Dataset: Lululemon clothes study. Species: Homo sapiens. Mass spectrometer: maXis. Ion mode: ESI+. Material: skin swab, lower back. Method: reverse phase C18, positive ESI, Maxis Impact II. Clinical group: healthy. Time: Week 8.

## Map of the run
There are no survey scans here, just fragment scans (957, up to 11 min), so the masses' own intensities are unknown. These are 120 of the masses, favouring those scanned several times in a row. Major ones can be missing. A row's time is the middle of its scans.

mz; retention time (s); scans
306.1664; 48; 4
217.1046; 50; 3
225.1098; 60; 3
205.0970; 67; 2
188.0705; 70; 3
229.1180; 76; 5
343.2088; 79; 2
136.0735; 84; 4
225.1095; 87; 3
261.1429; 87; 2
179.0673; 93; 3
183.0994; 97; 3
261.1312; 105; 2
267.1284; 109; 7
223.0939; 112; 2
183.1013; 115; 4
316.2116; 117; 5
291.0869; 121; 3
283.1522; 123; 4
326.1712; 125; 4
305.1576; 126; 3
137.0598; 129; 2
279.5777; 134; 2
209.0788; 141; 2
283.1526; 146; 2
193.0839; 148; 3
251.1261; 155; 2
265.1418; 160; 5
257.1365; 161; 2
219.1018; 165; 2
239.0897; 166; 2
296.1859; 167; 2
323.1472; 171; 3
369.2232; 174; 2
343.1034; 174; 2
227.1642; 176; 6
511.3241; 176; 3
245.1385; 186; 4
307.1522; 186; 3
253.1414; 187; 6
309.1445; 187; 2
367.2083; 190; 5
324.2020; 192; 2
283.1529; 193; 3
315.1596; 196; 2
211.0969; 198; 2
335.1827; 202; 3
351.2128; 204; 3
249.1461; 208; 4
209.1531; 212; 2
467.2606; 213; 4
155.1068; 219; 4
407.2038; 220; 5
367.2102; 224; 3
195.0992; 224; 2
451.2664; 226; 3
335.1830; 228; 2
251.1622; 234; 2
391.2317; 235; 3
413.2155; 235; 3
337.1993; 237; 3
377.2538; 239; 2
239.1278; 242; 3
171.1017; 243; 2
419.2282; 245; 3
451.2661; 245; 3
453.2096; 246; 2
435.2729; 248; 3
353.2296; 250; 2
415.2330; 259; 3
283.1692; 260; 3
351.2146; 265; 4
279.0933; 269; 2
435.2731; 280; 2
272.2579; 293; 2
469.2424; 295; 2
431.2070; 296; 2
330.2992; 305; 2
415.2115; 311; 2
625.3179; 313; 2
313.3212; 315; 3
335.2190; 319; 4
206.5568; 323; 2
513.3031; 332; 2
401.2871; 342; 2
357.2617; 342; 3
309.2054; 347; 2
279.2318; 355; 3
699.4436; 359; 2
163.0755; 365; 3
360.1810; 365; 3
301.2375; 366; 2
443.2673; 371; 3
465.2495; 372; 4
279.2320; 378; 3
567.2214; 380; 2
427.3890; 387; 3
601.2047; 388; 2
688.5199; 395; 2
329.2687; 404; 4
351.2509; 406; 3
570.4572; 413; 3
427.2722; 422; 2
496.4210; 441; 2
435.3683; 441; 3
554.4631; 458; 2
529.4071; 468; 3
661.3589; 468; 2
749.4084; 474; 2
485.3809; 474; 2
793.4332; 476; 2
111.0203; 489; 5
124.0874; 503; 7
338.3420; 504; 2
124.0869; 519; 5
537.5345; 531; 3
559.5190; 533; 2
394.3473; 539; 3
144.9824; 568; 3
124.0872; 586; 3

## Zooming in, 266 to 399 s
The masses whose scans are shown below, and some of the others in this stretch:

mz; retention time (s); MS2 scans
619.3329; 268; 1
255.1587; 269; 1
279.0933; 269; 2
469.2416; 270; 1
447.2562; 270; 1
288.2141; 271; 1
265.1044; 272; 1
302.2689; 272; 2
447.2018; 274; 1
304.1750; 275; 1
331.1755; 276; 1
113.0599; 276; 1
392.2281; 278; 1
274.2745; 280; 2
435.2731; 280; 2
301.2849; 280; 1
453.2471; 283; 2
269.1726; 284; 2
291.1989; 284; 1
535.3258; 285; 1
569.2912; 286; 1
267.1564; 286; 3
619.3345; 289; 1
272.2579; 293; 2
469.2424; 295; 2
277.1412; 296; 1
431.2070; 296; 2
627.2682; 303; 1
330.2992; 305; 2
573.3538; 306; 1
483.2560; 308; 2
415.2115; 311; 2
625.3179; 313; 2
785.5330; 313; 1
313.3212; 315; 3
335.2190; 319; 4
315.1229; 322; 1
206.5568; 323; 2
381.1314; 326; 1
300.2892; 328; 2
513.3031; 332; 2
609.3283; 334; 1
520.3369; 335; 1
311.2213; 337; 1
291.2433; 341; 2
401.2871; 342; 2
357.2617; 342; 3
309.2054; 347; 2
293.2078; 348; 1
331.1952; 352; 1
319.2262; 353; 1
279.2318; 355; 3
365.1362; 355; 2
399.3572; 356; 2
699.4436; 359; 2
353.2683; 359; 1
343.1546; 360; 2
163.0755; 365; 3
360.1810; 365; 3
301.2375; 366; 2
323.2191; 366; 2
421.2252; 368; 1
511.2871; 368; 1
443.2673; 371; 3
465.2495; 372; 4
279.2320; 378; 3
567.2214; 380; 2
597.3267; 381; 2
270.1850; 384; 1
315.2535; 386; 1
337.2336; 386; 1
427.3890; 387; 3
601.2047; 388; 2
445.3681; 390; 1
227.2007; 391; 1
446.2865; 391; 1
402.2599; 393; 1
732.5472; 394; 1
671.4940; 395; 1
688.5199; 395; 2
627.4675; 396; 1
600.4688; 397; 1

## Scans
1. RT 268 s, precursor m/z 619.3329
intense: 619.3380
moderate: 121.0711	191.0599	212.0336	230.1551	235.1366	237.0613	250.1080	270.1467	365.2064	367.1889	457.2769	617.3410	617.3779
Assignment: Best ion formula, uncertain: C28H52NaO13+. Another ion of the same compound would help confirm this.

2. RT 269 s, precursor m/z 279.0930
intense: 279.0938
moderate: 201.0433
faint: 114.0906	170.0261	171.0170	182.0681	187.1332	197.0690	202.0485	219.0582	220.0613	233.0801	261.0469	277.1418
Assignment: Composition C18H16OP+; not identified further. This scan alone may not settle the call.

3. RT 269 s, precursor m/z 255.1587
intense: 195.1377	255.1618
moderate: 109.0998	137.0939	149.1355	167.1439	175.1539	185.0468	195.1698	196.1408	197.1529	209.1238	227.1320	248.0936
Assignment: Best ion formula, uncertain: C14H23O4+. This scan alone may not settle the call.

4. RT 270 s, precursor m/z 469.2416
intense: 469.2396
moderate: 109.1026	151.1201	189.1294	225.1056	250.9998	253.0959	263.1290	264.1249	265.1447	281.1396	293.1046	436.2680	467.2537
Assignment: Best ion formula, uncertain: C22H38NaO9+. Another ion of the same compound would help confirm this.

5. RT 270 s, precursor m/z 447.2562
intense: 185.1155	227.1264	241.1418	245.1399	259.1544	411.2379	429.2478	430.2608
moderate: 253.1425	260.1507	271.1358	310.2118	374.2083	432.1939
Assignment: Best ion formula, uncertain: C22H39O9+.
Peak assignments: 429.2478 = C22H37O8+ loss of H2O | 411.2379 = C22H35O7+ loss of 2 H2O | 271.1358 = C10H23O8+ loss of C12H16O | 259.1544 = C13H23O5+ loss of C9H16O4 | 253.1425 = C14H21O4+ loss of C8H18O5 | 245.1399 = C12H21O5+ | 241.1418 = C13H21O4+ | 227.1264 = C12H19O4+ | 185.1155 = C10H17O3+

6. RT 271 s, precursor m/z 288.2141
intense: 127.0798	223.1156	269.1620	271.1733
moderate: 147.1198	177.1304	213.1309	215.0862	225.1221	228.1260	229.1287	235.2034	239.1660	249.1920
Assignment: Best ion formula, uncertain: C15H30NO4+. This scan alone may not settle the call. Some main peaks are unassigned, so the spectrum may be mixed.

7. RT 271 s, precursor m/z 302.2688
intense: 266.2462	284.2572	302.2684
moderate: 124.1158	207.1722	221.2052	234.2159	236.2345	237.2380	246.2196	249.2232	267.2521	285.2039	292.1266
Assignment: Best ion formula, uncertain: C17H36NO3+.

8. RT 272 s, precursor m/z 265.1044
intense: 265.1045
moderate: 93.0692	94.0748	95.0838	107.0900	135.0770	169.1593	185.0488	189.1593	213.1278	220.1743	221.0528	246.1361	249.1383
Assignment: Best ion formula, uncertain: C12H18NaO5+. Another ion of the same compound would help confirm this.

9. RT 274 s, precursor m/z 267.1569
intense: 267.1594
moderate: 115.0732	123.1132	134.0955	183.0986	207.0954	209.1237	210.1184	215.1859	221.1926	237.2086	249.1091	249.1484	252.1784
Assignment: Best ion formula, uncertain: C15H23O4+. This scan alone may not settle the call. Some main peaks are unassigned, so the spectrum may be mixed.

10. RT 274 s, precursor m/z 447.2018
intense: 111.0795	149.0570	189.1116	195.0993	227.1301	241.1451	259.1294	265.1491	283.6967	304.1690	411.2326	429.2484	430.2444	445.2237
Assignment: Best ion formula, uncertain: C24H31O8+. This scan alone may not settle the call. Some main peaks are unassigned, so the spectrum may be mixed.

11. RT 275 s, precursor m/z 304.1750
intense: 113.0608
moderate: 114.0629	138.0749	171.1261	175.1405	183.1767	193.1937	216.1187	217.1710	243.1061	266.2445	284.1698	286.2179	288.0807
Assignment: Best ion formula, uncertain: C14H26NO6+. This scan alone may not settle the call. Some main peaks are unassigned, so the spectrum may be mixed.

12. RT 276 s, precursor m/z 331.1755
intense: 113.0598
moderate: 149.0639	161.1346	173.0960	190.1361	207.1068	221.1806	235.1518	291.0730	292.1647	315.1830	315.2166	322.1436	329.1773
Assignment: Best ion formula, uncertain: C16H27O7+. Another ion of the same compound would help confirm this. Some main peaks are unassigned, so the spectrum may be mixed.

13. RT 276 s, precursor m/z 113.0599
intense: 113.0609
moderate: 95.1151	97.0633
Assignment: Best ion formula, uncertain: C6H9O2+. May be an in-source fragment.

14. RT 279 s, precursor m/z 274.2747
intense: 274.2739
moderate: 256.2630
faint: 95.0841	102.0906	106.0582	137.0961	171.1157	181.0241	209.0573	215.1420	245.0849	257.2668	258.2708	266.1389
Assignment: Best ion formula, uncertain: C16H36NO2+.

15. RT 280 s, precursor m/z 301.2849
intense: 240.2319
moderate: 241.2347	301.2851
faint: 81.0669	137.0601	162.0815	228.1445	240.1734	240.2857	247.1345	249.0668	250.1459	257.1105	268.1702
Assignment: C17H37N2O2+; most likely C17H36N2O2 as [M+H]+. No structure assigned. This scan alone may not settle the call. Confidence 0.90.
Peak assignments: 301.2851 = C17H37N2O2+ precursor | 240.2319 = C15H30NO+ loss of C2H7NO
Structure candidates for C17H36N2O2 [M+H]+, most likely first: lauramidopropyl dimethylamine oxide, CCCCCCCCCCCC(=O)NCCC[N+](C)(C)[O-]: 45% | something else: 55%

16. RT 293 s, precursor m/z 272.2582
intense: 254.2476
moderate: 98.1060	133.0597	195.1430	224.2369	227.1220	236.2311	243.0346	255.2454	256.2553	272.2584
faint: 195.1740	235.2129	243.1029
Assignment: Composition C16H34NO2+; not identified further. Confidence 0.97.
Peak assignments: 272.2584 = C16H34NO2+ precursor | 254.2476 = C16H32NO+ loss of H2O | 224.2369 = C15H30N+ loss of CH4O2 | 195.1740 = C13H23O+

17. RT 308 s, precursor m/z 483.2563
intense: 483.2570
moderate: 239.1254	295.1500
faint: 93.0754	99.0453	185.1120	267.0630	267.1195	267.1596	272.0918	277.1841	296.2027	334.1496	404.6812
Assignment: C23H40NaO9+; most likely C23H40O9 as [M+Na]+. No structure assigned. Another ion of the same compound would help confirm this. Confidence 0.91.
Peak assignments: 483.2570 = C23H40NaO9+ precursor | 295.1500 = C14H24NaO5+ loss of C9H16O4 | 267.1195 = C12H20NaO5+ | 99.0453 = C5H7O2+

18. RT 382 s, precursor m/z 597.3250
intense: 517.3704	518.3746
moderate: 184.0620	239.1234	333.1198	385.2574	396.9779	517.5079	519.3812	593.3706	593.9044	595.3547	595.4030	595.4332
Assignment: Composition C26H54NaO11S+; not identified further. This scan alone may not settle the call.

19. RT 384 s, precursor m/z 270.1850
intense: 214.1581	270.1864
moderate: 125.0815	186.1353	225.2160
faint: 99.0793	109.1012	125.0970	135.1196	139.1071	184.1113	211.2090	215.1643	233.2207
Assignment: Best ion formula, uncertain: C18H24NO+.

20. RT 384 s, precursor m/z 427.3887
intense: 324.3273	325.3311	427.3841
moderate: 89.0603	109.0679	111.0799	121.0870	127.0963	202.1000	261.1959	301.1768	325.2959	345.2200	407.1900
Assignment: Best ion formula, uncertain: C25H51N2O3+. Confidence 0.57.
Peak assignments: 324.3273 = C21H42NO+ loss of C4H9NO2 | 121.0870 = C5H13O3+ | 111.0799 = C7H11O+
Structure candidates for C25H50N2O3 [M+H]+, most likely first: carboxymethyl-dimethyl-[3-(octadecanoylamino)propyl]azanium, CCCCCCCCCCCCCCCCCC(=O)NCCC[N+](C)(C)CC(=O)[O-]: 45% | something else: 55%

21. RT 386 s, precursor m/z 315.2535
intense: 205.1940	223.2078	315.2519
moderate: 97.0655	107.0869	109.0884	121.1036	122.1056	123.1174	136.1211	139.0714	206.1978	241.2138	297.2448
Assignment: Probably MG 15:1, C18H34O4, as [M+H]+. Confidence 0.74.
Peak assignments: 315.2519 = C18H35O4+ precursor | 297.2448 = C18H33O3+ loss of H2O | 241.2138 = C15H29O2+ loss of C3H6O2 | 223.2078 = C15H27O+ loss of C3H8O3 | 205.1940 = C15H25+ | 123.1174 = C9H15+ loss of C9H20O4 | 107.0869 = C8H11+ | 97.0655 = C6H9O+

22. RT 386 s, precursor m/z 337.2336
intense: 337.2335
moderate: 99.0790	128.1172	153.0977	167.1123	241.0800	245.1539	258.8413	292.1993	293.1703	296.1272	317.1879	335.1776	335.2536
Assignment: Elutes with scan 21, and the two masses fit one molecule, C18H34O4, as [M+H]+ there and [M+Na]+ here. That would make the ion C18H34NaO4+.

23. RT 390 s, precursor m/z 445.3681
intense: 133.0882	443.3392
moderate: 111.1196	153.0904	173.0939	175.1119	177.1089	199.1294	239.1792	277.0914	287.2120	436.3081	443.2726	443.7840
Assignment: Best ion formula, uncertain: C29H49O3+. This scan alone may not settle the call. Some main peaks are unassigned, so the spectrum may be mixed.

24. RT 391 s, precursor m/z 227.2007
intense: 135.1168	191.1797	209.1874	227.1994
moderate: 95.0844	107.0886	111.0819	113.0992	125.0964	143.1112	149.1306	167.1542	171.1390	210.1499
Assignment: Composition C14H27O2+; not identified further.

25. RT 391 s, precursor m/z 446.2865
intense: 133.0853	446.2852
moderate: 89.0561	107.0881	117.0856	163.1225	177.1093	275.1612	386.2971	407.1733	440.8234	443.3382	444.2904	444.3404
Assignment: No annotation.

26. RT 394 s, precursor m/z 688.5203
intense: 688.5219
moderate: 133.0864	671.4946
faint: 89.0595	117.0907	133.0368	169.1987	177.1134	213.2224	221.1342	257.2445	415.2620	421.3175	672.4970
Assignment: Composition C34H74NO12+; not identified further. Confidence 0.94. Likely class: Organooxygen compounds.
Peak assignments: 688.5219 = C34H74NO12+ precursor | 671.4946 = C34H71O12+ loss of NH3 | 221.1342 = C17H17+ | 213.2224 = C14H29O+ | 177.1134 = C8H17O4+ | 133.0864 = C6H13O3+ | 117.0907 = C6H13O2+ | 89.0595 = C4H9O2+

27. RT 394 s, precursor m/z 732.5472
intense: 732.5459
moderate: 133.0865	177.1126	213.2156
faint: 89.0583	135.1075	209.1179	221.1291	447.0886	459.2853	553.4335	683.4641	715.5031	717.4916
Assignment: Best ion formula, uncertain: C36H78NO13+.

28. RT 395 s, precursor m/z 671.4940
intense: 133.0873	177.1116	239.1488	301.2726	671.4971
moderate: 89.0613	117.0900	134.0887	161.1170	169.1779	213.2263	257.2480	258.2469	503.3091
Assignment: Likely CCCCCCCCCCCCOCCOCCOCCOCCOCCOCCOCCOCCOCCOCCOCCO or a close isomer (C34H70O12, [M+H]+). Confidence 0.71. Likely class: Organooxygen compounds.
Peak assignments: 671.4971 = C34H71O12+ precursor | 503.3091 = C22H47O12+ loss of C12H24 | 301.2726 = C18H37O3+ | 257.2480 = C16H33O2+ | 239.1488 = C10H23O6+ | 177.1116 = C8H17O4+ | 161.1170 = C8H17O3+ | 133.0873 = C6H13O3+ | 117.0900 = C6H13O2+ | 89.0613 = C4H9O2+

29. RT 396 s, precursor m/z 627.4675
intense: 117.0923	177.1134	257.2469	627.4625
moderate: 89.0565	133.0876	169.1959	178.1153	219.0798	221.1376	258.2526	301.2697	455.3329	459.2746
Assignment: C32H67O11+; most likely C32H66O11 as [M+H]+. No structure assigned.

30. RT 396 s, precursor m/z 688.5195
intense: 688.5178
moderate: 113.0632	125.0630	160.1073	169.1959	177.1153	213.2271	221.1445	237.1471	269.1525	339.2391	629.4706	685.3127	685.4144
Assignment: Appears at about the same time as scan 28, and together they fit one molecule, C34H70O12, as [M+H]+ there and [M+NH4]+ here. So this ion is probably C34H74NO12+.

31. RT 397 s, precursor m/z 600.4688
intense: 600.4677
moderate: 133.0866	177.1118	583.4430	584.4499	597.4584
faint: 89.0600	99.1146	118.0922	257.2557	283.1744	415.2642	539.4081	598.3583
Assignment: Composition C30H66NO10+; not identified further.

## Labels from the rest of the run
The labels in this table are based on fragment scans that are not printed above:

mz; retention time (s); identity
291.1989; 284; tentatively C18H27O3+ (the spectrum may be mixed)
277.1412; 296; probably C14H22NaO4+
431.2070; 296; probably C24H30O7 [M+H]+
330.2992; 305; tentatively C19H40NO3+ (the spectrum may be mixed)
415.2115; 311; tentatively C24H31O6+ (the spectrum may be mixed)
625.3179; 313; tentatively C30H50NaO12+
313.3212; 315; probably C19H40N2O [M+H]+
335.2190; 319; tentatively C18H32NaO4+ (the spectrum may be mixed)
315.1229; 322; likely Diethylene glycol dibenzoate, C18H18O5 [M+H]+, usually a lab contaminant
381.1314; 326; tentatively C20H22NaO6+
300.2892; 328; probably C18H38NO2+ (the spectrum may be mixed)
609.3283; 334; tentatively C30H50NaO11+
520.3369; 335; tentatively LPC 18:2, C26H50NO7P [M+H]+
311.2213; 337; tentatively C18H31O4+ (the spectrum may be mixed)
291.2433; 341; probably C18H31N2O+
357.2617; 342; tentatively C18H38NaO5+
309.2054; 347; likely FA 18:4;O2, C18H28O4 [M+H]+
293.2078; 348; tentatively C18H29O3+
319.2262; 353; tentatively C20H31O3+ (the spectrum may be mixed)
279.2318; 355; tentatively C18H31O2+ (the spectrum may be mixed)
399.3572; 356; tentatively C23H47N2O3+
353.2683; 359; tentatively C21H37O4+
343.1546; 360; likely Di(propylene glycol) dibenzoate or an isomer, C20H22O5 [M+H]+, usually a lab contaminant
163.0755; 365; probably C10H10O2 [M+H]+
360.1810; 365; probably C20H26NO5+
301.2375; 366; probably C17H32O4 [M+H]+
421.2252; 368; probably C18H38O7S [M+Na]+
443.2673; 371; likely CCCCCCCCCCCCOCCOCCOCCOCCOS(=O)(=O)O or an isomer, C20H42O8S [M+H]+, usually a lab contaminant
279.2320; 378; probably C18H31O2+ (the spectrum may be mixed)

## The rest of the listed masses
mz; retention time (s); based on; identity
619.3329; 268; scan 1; tentatively C28H52NaO13+
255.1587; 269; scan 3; tentatively C14H23O4+
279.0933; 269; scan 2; probably C18H16OP+
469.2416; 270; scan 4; tentatively C22H38NaO9+
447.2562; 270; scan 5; tentatively C22H39O9+
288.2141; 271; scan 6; tentatively C15H30NO4+ (the spectrum may be mixed)
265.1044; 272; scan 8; tentatively C12H18NaO5+
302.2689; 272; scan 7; tentatively C17H36NO3+
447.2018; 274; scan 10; tentatively C24H31O8+ (the spectrum may be mixed)
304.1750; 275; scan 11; tentatively C14H26NO6+ (the spectrum may be mixed)
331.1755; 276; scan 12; tentatively C16H27O7+ (the spectrum may be mixed)
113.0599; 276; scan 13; tentatively C6H9O2+
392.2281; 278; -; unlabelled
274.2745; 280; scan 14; tentatively C16H36NO2+
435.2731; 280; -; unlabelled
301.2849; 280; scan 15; probably C17H36N2O2 [M+H]+
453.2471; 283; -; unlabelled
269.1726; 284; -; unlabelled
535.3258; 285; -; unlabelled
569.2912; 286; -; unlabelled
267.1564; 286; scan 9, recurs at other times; tentatively C15H23O4+ (the spectrum may be mixed) (perhaps background, or a peak's tail)
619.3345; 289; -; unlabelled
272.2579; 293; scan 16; C16H34NO2+
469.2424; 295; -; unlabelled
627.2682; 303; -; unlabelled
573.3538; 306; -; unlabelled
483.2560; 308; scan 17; probably C23H40O9 [M+Na]+
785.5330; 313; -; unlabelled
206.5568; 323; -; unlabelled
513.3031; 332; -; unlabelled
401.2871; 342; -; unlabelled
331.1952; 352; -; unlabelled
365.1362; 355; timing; probably [M+Na]+ of the molecule that gives 343.1546 (likely Di(propylene glycol) dibenzoate or an isomer), usually a lab contaminant
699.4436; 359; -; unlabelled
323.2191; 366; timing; probably [M+Na]+ of the molecule that gives 301.2375 (C17H32O4)
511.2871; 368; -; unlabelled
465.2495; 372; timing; probably [M+Na]+ of the molecule that gives 443.2673 (likely CCCCCCCCCCCCOCCOCCOCCOCCOS(=O)(=O)O or an isomer), usually a lab contaminant
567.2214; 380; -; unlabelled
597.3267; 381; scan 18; probably C26H54NaO11S+
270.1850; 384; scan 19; tentatively C18H24NO+
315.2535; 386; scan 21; likely MG 15:1, C18H34O4 [M+H]+
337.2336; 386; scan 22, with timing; probably [M+Na]+ of the molecule that gives 315.2535 (likely MG 15:1)
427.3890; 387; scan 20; tentatively C25H51N2O3+
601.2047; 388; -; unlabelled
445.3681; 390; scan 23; tentatively C29H49O3+ (the spectrum may be mixed)
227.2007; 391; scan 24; probably C14H27O2+
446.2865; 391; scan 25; unlabelled
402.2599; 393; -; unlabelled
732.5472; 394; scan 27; tentatively C36H78NO13+
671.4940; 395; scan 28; likely CCCCCCCCCCCCOCCOCCOCCOCCOCCOCCOCCOCCOCCOCCOCCO or an isomer, C34H70O12 [M+H]+, usually a lab contaminant
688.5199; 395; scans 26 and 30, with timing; probably [M+NH4]+ of the molecule that gives 671.4940 (C34H70O12), usually a lab contaminant
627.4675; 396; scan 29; probably C32H66O11 [M+H]+
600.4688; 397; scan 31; probably C30H66NO10+

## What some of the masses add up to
- At 360 s, 2 masses probably come from one molecule, likely Di(propylene glycol) dibenzoate or an isomer (C20H22O5), usually a lab contaminant: 343.1546 [M+H]+ and 365.1362 [M+Na]+.
- At 366 s, 2 masses probably come from one molecule, C17H32O4: 301.2375 [M+H]+ and 323.2191 [M+Na]+.
- At 371 s, 2 masses probably come from one molecule, likely CCCCCCCCCCCCOCCOCCOCCOCCOS(=O)(=O)O or an isomer (C20H42O8S), usually a lab contaminant: 443.2673 [M+H]+ and 465.2495 [M+Na]+.
- At 386 s, 2 masses probably come from one molecule, likely MG 15:1 (C18H34O4): 315.2535 [M+H]+ and 337.2336 [M+Na]+.
- At 395 s, 2 masses probably come from one molecule, likely CCCCCCCCCCCCOCCOCCOCCOCCOCCOCCOCCOCCOCCOCCOCCO or an isomer (C34H70O12), usually a lab contaminant: 671.4940 [M+H]+ and 688.5199 [M+NH4]+.